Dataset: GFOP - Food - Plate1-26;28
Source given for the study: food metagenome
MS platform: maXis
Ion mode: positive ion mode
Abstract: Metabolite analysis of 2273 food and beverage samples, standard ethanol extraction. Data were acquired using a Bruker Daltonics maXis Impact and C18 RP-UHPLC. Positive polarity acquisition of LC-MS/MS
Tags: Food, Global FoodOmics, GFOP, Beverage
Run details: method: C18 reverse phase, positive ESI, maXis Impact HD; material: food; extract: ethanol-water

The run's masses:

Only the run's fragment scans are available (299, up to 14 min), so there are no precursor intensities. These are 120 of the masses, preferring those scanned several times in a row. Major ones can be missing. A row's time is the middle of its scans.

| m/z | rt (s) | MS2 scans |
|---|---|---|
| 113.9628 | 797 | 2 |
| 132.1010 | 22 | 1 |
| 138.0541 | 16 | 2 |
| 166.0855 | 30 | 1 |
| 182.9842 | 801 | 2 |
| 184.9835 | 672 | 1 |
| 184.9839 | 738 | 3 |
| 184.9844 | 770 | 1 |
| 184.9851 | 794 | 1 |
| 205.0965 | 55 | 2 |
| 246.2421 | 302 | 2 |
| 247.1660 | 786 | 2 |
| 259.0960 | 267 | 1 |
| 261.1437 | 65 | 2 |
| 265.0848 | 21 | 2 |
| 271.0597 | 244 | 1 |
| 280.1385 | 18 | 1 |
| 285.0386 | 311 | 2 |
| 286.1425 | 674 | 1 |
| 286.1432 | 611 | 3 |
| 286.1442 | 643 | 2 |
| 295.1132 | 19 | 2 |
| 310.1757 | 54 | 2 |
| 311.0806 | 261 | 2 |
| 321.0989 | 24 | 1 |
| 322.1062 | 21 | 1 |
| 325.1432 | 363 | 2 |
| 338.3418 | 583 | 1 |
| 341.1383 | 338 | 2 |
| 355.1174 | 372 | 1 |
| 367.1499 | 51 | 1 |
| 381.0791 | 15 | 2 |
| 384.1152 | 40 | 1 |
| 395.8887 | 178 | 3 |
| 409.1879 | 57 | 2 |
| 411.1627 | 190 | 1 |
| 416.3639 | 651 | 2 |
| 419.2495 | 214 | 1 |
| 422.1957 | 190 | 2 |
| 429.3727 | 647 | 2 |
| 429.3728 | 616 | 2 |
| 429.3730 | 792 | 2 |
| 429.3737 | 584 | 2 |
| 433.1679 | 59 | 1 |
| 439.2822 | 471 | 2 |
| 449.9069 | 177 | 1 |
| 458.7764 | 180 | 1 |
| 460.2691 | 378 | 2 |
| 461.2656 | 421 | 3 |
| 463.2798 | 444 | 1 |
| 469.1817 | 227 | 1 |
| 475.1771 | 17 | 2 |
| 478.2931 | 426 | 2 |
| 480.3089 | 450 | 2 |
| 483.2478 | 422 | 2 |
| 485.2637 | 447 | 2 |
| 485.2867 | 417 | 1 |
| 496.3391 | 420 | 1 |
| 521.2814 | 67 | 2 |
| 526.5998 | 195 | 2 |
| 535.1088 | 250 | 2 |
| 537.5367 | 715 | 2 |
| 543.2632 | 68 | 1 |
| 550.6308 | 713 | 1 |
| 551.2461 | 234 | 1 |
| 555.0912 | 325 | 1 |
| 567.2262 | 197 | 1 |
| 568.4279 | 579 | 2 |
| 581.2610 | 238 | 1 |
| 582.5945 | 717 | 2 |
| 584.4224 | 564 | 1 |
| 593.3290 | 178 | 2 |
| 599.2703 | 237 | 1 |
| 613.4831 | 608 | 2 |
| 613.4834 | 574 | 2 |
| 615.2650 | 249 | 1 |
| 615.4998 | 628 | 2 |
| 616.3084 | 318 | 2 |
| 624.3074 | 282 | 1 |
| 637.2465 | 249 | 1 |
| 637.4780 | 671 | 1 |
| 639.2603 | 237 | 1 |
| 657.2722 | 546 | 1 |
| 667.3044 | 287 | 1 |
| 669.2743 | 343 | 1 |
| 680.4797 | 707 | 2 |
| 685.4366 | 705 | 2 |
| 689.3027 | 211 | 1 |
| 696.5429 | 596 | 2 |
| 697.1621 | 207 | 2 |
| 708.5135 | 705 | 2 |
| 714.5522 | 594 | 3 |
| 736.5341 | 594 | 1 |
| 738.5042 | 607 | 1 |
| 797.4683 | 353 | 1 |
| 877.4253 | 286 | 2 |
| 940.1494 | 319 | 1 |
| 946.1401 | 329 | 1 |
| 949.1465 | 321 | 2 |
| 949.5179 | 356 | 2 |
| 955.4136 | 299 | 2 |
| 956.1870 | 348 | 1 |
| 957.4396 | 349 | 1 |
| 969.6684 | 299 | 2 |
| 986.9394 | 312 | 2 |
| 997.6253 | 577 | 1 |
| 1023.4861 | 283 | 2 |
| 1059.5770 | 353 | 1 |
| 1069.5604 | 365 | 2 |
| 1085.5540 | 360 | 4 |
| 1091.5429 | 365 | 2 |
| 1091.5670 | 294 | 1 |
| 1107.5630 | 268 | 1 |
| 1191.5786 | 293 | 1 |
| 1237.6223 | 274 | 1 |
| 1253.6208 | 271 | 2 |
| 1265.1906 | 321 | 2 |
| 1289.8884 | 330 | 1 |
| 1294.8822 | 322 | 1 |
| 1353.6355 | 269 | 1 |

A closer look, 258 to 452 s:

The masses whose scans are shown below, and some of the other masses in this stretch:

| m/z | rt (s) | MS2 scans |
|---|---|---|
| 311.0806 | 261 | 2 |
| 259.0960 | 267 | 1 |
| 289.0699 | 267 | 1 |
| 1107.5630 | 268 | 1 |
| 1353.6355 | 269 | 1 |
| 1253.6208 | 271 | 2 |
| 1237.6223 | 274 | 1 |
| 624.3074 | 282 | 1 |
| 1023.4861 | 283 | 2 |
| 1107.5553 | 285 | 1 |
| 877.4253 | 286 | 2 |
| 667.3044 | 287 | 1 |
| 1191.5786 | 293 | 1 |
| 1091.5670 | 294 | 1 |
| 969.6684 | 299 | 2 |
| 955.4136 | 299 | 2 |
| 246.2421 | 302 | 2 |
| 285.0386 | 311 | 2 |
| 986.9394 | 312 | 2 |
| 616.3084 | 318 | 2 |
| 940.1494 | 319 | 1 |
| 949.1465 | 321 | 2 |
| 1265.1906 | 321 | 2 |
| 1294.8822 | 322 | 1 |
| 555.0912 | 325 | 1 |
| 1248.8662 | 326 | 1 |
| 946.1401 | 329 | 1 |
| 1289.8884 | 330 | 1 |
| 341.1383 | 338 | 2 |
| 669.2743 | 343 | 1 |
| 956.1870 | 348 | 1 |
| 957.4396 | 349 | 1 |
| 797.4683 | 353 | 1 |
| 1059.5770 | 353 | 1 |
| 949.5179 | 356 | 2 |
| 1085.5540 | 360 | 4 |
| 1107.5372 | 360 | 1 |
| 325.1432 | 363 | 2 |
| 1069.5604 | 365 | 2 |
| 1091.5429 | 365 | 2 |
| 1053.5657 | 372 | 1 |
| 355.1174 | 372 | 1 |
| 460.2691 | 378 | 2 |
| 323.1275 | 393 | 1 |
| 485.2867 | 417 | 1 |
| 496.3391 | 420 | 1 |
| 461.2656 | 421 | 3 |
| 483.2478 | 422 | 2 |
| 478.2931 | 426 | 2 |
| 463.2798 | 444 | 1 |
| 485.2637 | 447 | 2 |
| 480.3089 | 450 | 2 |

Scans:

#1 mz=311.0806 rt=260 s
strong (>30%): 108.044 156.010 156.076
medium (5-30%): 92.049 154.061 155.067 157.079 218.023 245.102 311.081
Fragment formulas: 156.076 C6H10N3O2+, 156.010 C6H6NO2S+. Likely Sulfadimethoxine, COc1cc(NS(=O)(=O)c2ccc(N)cc2)nc(OC)n1 (C12H14N4O4S, [M+H]+). (p = 0.79). Likely class: Benzene and substituted derivatives.
Possible structures for C12H14N4O4S [M+H]+ (probability): Sulfadimethoxine, COc1cc(NS(=O)(=O)c2ccc(N)cc2)nc(OC)n1 79%; sulphamoprine, COc1cc(OC)nc(NS(=O)(=O)c2ccc(N)cc2)n1 9%; Sulfadoxine, COc1ncnc(NS(=O)(=O)c2ccc(N)cc2)c1OC 5%; something else 7%

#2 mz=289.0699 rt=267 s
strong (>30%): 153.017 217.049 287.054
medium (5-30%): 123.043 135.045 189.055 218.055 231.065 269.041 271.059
Precursor loses H2O to 271.059. Fragments: 271.059 C15H11O5+, 231.065 C13H11O4+, 217.049 C12H9O4+, 153.017 C7H5O4+. Ion formula C15H13O6+; adduct and structure open. (p = 0.99)

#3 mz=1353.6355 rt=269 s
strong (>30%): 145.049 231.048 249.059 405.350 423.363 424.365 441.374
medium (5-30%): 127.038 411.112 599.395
Fragment formulas: 405.350 C30H45+, 249.059 C9H13O8+, 231.048 C9H11O7+, 145.049 C6H9O4+. Best ion formula, uncertain: C63H101O31+. (p = 0.83)

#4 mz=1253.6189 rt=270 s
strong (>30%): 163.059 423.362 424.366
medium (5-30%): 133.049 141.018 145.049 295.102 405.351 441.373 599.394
Peaks explained: 405.351 C30H45+, 163.059 C6H11O5+. Ion formula C59H97O28+; adduct and structure open.

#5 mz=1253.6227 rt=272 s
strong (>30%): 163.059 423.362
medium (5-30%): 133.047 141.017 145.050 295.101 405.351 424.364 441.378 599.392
Ion formula C59H97O28+; adduct and structure open. A better scan would help confirm this.

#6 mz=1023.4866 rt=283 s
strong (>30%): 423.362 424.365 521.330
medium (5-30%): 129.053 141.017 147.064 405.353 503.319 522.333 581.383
Peaks explained: 147.064 C6H11O4+, 141.017 C6H5O4+, 129.053 C6H9O3+. Ion C48H79O21S+, likely [M+H]+ of C48H78O21S; structure open. (p = 0.73)

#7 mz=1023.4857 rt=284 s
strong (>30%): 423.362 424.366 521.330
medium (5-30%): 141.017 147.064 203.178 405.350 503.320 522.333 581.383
Fragments: 503.320 C26H47O9+, 147.064 C6H11O4+, 141.017 C6H5O4+. Ion C48H79O21S+, likely [M+H]+ of C48H78O21S; structure open. (p = 0.73)

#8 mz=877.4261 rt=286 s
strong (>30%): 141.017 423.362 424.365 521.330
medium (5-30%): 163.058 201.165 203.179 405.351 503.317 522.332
Assigned product ions: 521.330 C26H49O10+, 203.179 C15H23+, 201.165 C12H25S+, 163.058 C6H11O5+, 141.017 C6H5O4+. Ion C42H69O17S+, likely [M+H]+ of C42H68O17S; structure open. (p = 0.81) Likely class: Prenol lipids.

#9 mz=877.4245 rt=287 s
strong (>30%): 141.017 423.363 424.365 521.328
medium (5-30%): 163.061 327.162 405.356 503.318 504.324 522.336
Fragments: 423.363 C27H51OS+, 405.356 C23H49O5+, 141.017 C6H5O4+. Ion C42H69O17S+, likely [M+H]+ of C42H68O17S; structure open. (p = 0.81)

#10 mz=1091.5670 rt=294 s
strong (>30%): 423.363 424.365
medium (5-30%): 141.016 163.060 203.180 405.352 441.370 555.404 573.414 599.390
Unknown.

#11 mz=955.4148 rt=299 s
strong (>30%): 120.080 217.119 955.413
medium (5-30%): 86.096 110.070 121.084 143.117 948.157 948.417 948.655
Low-mass fragments fit 120.080 C8H10N+, 110.070 C5H8N3+, 86.096 C5H12N+. Possible markers: 120.080 (phenylalanine immonium), 86.096 (leucine or isoleucine immonium).

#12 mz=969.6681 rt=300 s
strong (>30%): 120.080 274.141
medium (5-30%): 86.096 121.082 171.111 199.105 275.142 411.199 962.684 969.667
Low-mass fragments fit 120.080 C8H10N+, 86.096 C5H12N+. Possible markers: 120.080 (phenylalanine immonium).

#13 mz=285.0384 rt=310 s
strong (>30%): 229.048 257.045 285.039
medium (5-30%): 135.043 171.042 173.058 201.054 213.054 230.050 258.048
Assigned product ions: 229.048 C13H9O4+, 201.054 C12H9O3+. Ion formula C15H9O6+; adduct and structure open.

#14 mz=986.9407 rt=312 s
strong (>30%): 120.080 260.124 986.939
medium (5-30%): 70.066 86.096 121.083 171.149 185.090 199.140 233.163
Low-mass fragments fit 171.149 C9H19N2O+, 120.080 C8H10N+, 86.096 C5H12N+. Possible markers: 120.080 (phenylalanine immonium), 86.096 (leucine or isoleucine immonium).

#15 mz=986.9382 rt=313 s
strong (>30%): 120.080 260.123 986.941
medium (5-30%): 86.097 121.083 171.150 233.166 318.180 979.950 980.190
Low-mass fragments fit 120.080 C8H10N+. Possible markers: 120.080 (phenylalanine immonium).

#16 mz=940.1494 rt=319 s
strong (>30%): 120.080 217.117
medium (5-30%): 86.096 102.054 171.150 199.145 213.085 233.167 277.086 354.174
Low-mass fragments fit 120.080 C8H10N+, 102.054 C4H8NO2+, 86.096 C5H12N+. Possible markers: 120.080 (phenylalanine immonium), 86.096 (leucine or isoleucine immonium).

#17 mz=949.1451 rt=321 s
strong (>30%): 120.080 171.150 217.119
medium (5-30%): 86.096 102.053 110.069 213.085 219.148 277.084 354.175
Low-mass fragments fit 120.080 C8H10N+, 86.096 C5H12N+. Possible markers: 120.080 (phenylalanine immonium), 86.096 (leucine or isoleucine immonium).

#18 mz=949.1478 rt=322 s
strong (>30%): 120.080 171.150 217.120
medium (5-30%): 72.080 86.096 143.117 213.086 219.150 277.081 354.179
Low-mass fragments fit 120.080 C8H10N+, 86.096 C5H12N+, 72.080 C4H10N+. Possible markers: 120.080 (phenylalanine immonium), 86.096 (leucine or isoleucine immonium).

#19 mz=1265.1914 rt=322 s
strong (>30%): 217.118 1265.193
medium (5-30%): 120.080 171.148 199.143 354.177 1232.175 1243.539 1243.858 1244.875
Low-mass fragments fit 120.080 C8H10N+. Possible markers: 120.080 (phenylalanine immonium).

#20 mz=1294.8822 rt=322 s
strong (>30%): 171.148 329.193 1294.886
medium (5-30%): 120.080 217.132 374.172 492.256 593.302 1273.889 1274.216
Low-mass fragments fit 120.080 C8H10N+. Possible markers: 120.080 (phenylalanine immonium).

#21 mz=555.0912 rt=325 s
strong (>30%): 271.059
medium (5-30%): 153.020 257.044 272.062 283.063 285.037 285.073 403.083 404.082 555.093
Fragment formulas: 285.037 C15H9O6+, 271.059 C15H11O5+, 257.044 C14H9O5+. Best ion formula, uncertain: C30H19O11+. (p = 0.87)

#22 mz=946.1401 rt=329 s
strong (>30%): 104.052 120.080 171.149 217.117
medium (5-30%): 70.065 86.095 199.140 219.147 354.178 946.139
Low-mass fragments fit 120.080 C8H10N+, 70.065 C4H8N+. Possible markers: 120.080 (phenylalanine immonium).

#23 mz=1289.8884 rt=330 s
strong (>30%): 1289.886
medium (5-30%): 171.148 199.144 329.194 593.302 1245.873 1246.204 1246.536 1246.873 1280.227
Precursor loses HNCO to 1246.873. Low-mass fragments fit 171.148 C9H19N2O+.

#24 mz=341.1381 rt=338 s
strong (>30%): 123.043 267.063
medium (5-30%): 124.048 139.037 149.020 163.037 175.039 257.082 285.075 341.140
Precursor loses C4H8 to 285.075. Fragment formulas: 285.075 C16H13O5+, 267.063 C16H11O4+, 123.043 C7H7O2+. [M+H]+ of C20H20O5; a weak lead is 5-Deoxykievitone, CC(C)=CCc1c(O)ccc2c1OCC(c1ccc(O)cc1O)C2=O or something close to it. (p = 0.62).
Possible structures for C20H20O5 [M+H]+ (probability): 5-Deoxykievitone, CC(C)=CCc1c(O)ccc2c1OCC(c1ccc(O)cc1O)C2=O 24%; CC(C)=CCc1c(O)ccc2c1OC(=O)C(c1ccc(O)cc1O)C2 5%; 2'-hydroxyneobavaisoflavanone, CC(C)=CCc1c(O)ccc(C2COc3cc(O)ccc3C2=O)c1O 4%; CC(C)=CCc1cc2c(cc1O)OCC(c1ccc(O)cc1O)C2=O 3%; something else 64%

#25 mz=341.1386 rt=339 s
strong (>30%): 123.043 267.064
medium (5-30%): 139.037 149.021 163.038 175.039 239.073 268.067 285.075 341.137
Precursor loses C4H8 to 285.075. Fragments: 285.075 C16H13O5+, 267.064 C16H11O4+, 175.039 C10H7O3+, 123.043 C7H7O2+. [M+H]+ of C20H20O5; a weak lead is 5-Deoxykievitone, CC(C)=CCc1c(O)ccc2c1OCC(c1ccc(O)cc1O)C2=O or something close to it. (p = 0.62).
Possible structures for C20H20O5 [M+H]+ (probability): 5-Deoxykievitone, CC(C)=CCc1c(O)ccc2c1OCC(c1ccc(O)cc1O)C2=O 24%; CC(C)=CCc1c(O)ccc2c1OC(=O)C(c1ccc(O)cc1O)C2 5%; 2'-hydroxyneobavaisoflavanone, CC(C)=CCc1c(O)ccc(C2COc3cc(O)ccc3C2=O)c1O 4%; CC(C)=CCc1cc2c(cc1O)OCC(c1ccc(O)cc1O)C2=O 3%; something else 64%

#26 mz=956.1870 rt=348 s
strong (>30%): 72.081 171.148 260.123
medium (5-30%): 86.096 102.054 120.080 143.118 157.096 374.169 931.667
Low-mass fragments fit 171.148 C9H19N2O+, 143.118 C7H15N2O+, 102.054 C4H8NO2+, 86.096 C5H12N+, 72.081 C4H10N+. Possible markers: 86.096 (leucine or isoleucine immonium).

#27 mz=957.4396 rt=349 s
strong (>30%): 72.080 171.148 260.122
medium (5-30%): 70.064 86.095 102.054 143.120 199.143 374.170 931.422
Low-mass fragments fit 102.054 C4H8NO2+, 72.080 C4H10N+, 70.064 C4H8N+.

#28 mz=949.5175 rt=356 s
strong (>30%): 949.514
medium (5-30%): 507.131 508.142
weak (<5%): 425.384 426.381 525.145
[M+Na]+ of C48H78O17; a weak lead is CC1OC(OC2C(OC3C(OC4CCC5(C)C(CCC6(C)C5CC=C5C7CC(C)(C)CC(O)C7(C)CCC56C)C4(C)C)OC(C(=O)O)C(O)C3O)OC(CO)C(O)C2O)C(O)C(O)C1O or something close to it. A better scan would help confirm this. (p = 0.70).
Possible structures for C48H78O17 [M+Na]+ (probability): CC1OC(OC2C(OC3C(OC4CCC5(C)C(CCC6(C)C5CC=C5C7CC(C)(C)CC(O)C7(C)CCC56C)C4(C)C)OC(C(=O)O)C(O)C3O)OC(CO)C(O)C2O)C(O)C(O)C1O 12%; something else 88%

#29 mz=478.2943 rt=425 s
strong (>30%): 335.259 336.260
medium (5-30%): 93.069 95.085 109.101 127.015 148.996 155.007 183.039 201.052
Best ion formula, uncertain: C23H45NO7P+. A better scan would help confirm this.

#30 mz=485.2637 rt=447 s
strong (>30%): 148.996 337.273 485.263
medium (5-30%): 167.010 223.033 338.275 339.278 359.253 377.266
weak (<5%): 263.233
Peaks explained: 337.273 C21H37O3+, 148.996 C2H7NaO4P+. [M+Na]+ of C23H43O7P; a weak lead is CCCCCC=CCC=CCCCCCCCC(=O)OCC(O)COP(=O)(O)OCC or something close to it. (p = 0.52).
Possible structures for C23H43O7P [M+Na]+ (probability): CCCCCC=CCC=CCCCCCCCC(=O)OCC(O)COP(=O)(O)OCC 35%; CCCCCC=CCC=CCCCCCCCC(=O)OCC(O)COP(=O)(OC)OC (in silico) 7%; something else 58%

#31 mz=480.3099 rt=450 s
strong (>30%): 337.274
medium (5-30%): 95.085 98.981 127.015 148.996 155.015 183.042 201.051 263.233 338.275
Appears at about the same time as scan 30, and the two masses fit one molecule, C23H43O7P, as [M+Na]+ there and [M+NH4]+ here. That would make the ion C23H47NO7P+.

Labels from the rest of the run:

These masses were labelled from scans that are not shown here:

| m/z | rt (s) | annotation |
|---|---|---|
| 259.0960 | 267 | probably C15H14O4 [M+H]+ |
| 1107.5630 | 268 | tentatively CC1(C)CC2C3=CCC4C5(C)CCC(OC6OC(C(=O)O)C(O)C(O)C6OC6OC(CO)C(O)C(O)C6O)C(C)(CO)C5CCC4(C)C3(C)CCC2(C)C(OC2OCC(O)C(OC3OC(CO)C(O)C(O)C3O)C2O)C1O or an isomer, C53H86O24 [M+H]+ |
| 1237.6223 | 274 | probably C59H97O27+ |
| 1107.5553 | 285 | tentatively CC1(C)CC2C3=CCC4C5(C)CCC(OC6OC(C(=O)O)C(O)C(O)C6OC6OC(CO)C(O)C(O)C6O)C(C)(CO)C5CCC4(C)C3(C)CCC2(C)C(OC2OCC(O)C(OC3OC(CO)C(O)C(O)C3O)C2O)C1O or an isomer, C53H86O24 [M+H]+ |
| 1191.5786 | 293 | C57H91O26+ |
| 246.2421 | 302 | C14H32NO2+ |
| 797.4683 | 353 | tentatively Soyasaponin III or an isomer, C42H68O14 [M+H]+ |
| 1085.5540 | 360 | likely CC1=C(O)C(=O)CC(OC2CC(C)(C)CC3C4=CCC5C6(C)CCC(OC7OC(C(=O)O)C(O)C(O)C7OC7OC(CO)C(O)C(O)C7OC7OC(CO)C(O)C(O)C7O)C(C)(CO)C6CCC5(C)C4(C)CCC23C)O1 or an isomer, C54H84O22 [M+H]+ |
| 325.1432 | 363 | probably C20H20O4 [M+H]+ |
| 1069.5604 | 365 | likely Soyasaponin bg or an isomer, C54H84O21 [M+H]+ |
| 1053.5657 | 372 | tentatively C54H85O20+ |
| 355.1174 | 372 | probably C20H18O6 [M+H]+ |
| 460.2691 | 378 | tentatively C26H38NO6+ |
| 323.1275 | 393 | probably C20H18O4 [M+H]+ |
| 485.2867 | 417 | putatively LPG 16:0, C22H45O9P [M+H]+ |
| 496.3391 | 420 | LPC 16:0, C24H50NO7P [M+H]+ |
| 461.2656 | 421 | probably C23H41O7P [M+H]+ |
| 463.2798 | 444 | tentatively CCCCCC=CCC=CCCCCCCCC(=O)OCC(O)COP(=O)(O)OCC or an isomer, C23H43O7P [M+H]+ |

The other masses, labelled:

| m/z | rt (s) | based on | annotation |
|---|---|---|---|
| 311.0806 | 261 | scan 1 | likely Sulfadimethoxine, C12H14N4O4S [M+H]+, often an added standard |
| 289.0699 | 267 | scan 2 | C15H13O6+ |
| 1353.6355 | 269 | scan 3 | tentatively C63H101O31+ |
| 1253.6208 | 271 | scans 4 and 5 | probably C59H97O28+ |
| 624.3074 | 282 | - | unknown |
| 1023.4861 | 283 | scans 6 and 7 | probably C48H78O21S [M+H]+ |
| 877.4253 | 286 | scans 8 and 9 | probably C42H68O17S [M+H]+ |
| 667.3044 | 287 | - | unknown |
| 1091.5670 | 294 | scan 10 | unknown |
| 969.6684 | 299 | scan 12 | unknown |
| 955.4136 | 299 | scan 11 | unknown |
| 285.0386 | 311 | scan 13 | probably C15H9O6+ |
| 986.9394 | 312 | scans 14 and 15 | unknown |
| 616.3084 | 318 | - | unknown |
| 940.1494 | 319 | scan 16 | unknown |
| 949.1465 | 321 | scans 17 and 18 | unknown |
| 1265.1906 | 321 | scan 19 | unknown |
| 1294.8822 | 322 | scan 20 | unknown |
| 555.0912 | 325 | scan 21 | tentatively C30H19O11+ |
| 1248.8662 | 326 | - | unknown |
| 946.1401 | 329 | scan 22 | unknown |
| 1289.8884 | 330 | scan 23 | unknown |
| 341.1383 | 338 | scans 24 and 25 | tentatively 5-Deoxykievitone or an isomer, C20H20O5 [M+H]+ |
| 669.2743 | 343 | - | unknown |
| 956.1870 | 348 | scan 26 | unknown |
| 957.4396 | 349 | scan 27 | unknown |
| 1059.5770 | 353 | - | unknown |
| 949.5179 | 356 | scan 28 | tentatively CC1OC(OC2C(OC3C(OC4CCC5(C)C(CCC6(C)C5CC=C5C7CC(C)(C)CC(O)C7(C)CCC56C)C4(C)C)OC(C(=O)O)C(O)C3O)OC(CO)C(O)C2O)C(O)C(O)C1O or an isomer, C48H78O17 [M+Na]+ |
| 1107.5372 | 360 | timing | probably [M+Na]+ of the molecule that gives 1085.5540 (C54H84O22) |
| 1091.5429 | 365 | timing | probably [M+Na]+ of the molecule that gives 1069.5604 (likely Soyasaponin bg or an isomer) |
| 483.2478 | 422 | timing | probably [M+Na]+ of the molecule that gives 461.2656 (C23H41O7P) |
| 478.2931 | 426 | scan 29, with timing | probably [M+NH4]+ of the molecule that gives 461.2656 (C23H41O7P) |
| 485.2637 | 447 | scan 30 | tentatively CCCCCC=CCC=CCCCCCCCC(=O)OCC(O)COP(=O)(O)OCC or an isomer, C23H43O7P [M+Na]+ |
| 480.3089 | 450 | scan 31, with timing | probably [M+NH4]+ of the molecule that gives 485.2637 (tentatively CCCCCC=CCC=CCCCCCCCC(=O)OCC(O)COP(=O)(O)OCC or an isomer) |

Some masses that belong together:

- At 360 s, 2 masses probably come from one molecule, likely CC1=C(O)C(=O)CC(OC2CC(C)(C)CC3C4=CCC5C6(C)CCC(OC7OC(C(=O)O)C(O)C(O)C7OC7OC(CO)C(O)C(O)C7OC7OC(CO)C(O)C(O)C7O)C(C)(CO)C6CCC5(C)C4(C)CCC23C)O1 or an isomer (C54H84O22): 1085.5540 [M+H]+ and 1107.5372 [M+Na]+.
- At 365 s, 2 masses probably come from one molecule, likely Soyasaponin bg or an isomer (C54H84O21): 1069.5604 [M+H]+ and 1091.5429 [M+Na]+.
- At 421 s, 3 masses probably come from one molecule, C23H41O7P: 461.2656 [M+H]+, 483.2478 [M+Na]+ and 478.2931 [M+NH4]+.
- At 447 s, 2 masses probably come from one molecule, tentatively CCCCCC=CCC=CCCCCCCCC(=O)OCC(O)COP(=O)(O)OCC or an isomer (C23H43O7P): 485.2637 [M+Na]+ and 480.3089 [M+NH4]+.